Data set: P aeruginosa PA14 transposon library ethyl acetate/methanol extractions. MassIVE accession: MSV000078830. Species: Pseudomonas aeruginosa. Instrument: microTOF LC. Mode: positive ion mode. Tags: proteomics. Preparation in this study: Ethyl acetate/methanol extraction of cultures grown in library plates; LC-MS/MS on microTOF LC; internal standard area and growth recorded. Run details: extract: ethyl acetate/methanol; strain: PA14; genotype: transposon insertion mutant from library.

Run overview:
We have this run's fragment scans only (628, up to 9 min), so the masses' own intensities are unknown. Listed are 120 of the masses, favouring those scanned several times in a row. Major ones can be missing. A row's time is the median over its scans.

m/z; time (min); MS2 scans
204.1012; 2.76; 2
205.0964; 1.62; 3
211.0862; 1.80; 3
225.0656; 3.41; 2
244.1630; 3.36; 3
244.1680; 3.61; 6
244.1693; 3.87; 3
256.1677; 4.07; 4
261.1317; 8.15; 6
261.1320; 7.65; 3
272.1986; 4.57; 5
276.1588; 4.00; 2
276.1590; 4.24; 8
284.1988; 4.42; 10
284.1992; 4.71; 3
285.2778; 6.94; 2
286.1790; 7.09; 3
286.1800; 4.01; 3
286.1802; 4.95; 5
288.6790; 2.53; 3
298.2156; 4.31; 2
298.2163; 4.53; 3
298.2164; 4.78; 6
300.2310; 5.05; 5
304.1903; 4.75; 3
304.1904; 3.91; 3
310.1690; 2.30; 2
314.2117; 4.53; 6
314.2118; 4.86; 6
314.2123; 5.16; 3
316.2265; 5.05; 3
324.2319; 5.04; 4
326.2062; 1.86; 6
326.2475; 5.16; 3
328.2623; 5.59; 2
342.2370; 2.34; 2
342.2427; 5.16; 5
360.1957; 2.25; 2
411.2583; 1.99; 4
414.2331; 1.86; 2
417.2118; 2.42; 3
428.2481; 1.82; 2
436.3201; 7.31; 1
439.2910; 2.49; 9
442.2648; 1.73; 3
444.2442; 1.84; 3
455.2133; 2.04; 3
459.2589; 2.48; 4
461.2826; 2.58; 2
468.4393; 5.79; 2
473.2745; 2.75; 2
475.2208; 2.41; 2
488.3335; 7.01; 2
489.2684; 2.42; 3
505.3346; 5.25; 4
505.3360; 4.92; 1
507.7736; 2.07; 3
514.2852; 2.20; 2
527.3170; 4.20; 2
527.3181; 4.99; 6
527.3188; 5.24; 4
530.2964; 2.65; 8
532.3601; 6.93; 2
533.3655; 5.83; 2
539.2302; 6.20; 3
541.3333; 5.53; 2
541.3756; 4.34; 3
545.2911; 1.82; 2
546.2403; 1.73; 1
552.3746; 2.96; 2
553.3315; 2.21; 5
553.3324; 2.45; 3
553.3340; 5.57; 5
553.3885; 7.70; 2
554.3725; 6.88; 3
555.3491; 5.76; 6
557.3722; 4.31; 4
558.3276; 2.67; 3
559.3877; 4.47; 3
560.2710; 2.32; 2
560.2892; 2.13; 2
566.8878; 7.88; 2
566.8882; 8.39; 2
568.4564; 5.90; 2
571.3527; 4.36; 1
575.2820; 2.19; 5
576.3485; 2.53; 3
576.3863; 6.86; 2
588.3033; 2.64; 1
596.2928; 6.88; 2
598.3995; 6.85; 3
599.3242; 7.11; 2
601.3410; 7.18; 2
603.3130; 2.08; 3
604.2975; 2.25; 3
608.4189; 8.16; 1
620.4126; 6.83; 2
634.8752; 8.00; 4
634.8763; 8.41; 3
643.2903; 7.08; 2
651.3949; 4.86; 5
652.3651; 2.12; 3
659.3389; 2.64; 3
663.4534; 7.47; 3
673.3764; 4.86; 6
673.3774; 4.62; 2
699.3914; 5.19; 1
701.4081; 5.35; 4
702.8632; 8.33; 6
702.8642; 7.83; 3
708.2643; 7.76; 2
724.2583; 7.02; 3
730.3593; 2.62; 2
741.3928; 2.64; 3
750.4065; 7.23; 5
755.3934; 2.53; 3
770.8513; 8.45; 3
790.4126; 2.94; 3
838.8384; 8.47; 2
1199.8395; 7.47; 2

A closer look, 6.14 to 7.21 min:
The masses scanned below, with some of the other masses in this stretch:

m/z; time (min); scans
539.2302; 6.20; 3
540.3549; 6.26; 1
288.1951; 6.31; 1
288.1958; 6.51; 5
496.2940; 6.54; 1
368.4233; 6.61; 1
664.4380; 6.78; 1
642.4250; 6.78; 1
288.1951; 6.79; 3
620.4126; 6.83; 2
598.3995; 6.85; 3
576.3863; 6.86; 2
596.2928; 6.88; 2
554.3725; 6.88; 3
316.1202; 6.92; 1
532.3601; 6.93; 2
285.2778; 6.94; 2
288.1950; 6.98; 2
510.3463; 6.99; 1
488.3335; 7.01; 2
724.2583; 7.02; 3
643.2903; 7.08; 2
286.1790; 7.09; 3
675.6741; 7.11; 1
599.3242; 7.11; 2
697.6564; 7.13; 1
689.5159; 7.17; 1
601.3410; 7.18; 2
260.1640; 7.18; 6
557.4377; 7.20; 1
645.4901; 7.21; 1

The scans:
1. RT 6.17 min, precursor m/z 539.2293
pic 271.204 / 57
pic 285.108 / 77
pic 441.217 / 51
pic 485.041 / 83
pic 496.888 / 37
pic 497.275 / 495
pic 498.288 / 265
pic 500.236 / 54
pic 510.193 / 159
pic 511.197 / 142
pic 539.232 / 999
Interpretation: Tentative composition C36H31N2O3+. A better scan would help confirm this.

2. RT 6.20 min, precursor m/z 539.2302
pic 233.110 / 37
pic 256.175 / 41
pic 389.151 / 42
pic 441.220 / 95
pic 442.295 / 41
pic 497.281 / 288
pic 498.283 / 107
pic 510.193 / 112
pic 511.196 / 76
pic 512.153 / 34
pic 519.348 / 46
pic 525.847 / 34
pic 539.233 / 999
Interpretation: Tentative composition C36H31N2O3+. A better scan would help confirm this.

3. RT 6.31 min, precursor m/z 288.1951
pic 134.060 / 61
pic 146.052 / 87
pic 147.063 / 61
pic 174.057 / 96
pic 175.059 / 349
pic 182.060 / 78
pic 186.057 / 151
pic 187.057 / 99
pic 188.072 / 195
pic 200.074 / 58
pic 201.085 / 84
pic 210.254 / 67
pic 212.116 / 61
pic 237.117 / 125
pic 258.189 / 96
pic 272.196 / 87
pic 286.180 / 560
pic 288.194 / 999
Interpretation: Tentative composition C18H26NO2+. A better scan would help confirm this.

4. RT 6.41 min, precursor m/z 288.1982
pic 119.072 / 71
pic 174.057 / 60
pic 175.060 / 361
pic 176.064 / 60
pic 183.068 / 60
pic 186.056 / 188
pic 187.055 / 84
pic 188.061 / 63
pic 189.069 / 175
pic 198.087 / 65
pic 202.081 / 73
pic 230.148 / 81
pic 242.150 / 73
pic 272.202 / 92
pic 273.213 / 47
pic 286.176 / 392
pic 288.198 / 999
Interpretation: Tentative composition C18H26NO2+. A better scan would help confirm this.

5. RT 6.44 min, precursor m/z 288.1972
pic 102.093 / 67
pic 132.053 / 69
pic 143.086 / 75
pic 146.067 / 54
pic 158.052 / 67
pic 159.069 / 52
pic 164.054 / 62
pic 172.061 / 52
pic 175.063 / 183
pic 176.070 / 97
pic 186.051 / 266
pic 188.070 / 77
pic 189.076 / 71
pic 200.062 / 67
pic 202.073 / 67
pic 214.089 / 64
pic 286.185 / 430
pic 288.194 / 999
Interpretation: Tentative composition C18H26NO2+. A better scan would help confirm this.

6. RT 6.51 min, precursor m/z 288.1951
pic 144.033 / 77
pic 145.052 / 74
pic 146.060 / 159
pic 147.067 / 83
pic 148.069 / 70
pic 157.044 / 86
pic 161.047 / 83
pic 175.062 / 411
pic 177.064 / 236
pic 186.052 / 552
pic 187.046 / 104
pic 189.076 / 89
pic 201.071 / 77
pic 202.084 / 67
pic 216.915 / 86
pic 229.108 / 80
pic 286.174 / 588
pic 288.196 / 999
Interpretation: Tentative composition C18H26NO2+.

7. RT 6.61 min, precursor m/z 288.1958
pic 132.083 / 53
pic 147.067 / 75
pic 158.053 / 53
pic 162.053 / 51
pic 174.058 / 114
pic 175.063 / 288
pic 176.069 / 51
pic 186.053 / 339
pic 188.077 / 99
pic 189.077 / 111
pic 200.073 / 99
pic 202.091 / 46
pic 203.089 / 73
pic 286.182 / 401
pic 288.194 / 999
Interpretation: The ion is C18H26NO2+.

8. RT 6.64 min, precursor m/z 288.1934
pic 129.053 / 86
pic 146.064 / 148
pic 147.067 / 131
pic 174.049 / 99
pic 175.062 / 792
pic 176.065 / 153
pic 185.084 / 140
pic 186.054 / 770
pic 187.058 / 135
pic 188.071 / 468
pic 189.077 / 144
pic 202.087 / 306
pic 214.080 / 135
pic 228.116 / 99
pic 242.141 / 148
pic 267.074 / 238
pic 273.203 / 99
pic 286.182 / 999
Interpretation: The ion is C18H26NO2+.

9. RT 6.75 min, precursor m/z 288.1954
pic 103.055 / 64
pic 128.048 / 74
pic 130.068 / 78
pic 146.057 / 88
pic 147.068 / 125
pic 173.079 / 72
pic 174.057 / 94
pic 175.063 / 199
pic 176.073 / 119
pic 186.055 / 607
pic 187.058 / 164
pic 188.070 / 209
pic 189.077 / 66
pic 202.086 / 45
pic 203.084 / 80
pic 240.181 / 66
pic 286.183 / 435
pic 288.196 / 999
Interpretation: The ion is C18H26NO2+.

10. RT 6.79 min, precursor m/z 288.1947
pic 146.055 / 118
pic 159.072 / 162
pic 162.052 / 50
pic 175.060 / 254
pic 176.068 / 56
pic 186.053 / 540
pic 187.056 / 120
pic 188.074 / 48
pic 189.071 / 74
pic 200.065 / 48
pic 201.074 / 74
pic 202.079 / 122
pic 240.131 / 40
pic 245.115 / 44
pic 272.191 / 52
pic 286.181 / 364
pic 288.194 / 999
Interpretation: Tentative composition C18H26NO2+. A better scan would help confirm this.

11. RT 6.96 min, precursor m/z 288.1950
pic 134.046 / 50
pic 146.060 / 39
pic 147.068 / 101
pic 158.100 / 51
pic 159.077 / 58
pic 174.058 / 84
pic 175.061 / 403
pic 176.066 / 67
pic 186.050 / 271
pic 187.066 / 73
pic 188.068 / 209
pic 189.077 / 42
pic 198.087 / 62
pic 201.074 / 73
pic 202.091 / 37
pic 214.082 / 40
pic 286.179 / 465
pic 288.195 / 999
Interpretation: The ion is C18H26NO2+.

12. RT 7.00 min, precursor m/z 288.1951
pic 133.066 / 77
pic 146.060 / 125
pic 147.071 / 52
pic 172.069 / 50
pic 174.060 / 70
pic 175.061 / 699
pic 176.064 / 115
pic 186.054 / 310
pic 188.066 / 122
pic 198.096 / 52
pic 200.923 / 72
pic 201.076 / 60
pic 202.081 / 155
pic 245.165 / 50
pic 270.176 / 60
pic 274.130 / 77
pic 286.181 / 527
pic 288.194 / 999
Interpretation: Tentative composition C18H26NO2+. A better scan would help confirm this.

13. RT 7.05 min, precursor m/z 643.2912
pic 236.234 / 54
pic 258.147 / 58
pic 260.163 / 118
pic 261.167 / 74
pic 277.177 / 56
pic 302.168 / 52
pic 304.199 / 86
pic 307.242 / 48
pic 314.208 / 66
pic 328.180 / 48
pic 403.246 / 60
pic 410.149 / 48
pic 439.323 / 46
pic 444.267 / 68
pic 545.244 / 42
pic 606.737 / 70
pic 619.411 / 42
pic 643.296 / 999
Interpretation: Tentative composition C33H50NaO7P2+. Another ion of the same compound would help confirm this.

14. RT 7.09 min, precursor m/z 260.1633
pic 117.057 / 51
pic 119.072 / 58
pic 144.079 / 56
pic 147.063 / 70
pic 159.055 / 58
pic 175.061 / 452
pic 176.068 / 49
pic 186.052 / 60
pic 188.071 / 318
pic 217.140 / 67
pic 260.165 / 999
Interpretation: Tentatively 2-heptyl-3-hydroxy-4(1H)-Quinolone, CCCCCCCc1nc2ccccc2c(O)c1O (C16H21NO2, [M+H]+).
Chance of each structure for C16H21NO2 [M+H]+:
  2-heptyl-3-hydroxy-4(1H)-Quinolone, CCCCCCCc1nc2ccccc2c(O)c1O: 0.54
  other: 0.46
Assigned peaks:
  260.165: C16H22NO2+ precursor
  188.071: C11H10NO2+ loss of C5H12
  144.079: C10H10N+

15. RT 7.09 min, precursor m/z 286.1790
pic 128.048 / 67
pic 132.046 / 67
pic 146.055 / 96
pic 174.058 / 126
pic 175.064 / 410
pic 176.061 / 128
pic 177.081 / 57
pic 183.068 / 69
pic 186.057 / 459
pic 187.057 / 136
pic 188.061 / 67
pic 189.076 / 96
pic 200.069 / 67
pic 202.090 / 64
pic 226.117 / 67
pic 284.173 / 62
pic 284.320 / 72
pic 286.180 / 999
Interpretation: Tentative composition C18H24NO2+. A better scan would help confirm this.
Chance of each structure for C18H23NO2 [M+H]+:
  1-hydroxy-2-(non-1-en-1-yl)quinolin-4-one, CCCCCCCC=Cc1cc(=O)c2ccccc2n1O: 0.10
  1-hydroxy-2-[(E)-non-2-enyl]quinolin-4-one, CCCCCCC=CCc1cc(=O)c2ccccc2n1O: 0.05
  other: 0.85
Assigned peaks:
  200.069: C12H10NO2+ loss of C6H14
  186.057: C11H8NO2+
  132.046: C8H6NO+
  128.048: C9H6N+

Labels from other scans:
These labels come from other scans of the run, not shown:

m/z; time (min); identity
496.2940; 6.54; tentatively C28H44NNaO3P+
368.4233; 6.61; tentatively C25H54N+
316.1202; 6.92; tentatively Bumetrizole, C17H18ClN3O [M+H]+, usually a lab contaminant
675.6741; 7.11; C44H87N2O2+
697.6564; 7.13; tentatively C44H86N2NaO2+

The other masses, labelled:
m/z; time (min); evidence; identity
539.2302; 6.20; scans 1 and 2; tentatively C36H31N2O3+
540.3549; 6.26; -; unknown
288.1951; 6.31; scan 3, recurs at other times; tentatively C18H26NO2+ (perhaps background, or a peak's tail)
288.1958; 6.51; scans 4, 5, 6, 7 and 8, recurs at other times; tentatively C18H26NO2+ (perhaps background, or a peak's tail)
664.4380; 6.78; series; probably an ethoxylated polymer, in a series 44.026 Da apart in neutral mass
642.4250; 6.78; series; probably an ethoxylated polymer, in a series 44.026 Da apart in neutral mass
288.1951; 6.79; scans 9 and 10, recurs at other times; probably C18H26NO2+ (perhaps background, or a peak's tail)
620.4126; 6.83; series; probably an ethoxylated polymer, in a series 44.026 Da apart in neutral mass
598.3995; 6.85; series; probably an ethoxylated polymer, in a series 44.026 Da apart in neutral mass
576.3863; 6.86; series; probably an ethoxylated polymer, in a series 44.026 Da apart in neutral mass
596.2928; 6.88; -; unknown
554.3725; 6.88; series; probably an ethoxylated polymer, in a series 44.026 Da apart in neutral mass
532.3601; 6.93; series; probably an ethoxylated polymer, in a series 44.026 Da apart in neutral mass
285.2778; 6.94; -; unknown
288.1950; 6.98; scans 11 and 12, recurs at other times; probably C18H26NO2+ (perhaps background, or a peak's tail)
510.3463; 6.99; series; probably an ethoxylated polymer, in a series 44.026 Da apart in neutral mass
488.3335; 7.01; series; probably an ethoxylated polymer, in a series 44.026 Da apart in neutral mass
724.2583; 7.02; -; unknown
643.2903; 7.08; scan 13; tentatively C33H50NaO7P2+
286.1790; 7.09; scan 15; tentatively C18H24NO2+
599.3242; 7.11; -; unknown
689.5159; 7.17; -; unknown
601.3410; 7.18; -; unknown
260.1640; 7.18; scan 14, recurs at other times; tentatively 2-heptyl-3-hydroxy-4(1H)-Quinolone, C16H21NO2 [M+H]+ (perhaps background, or a peak's tail)
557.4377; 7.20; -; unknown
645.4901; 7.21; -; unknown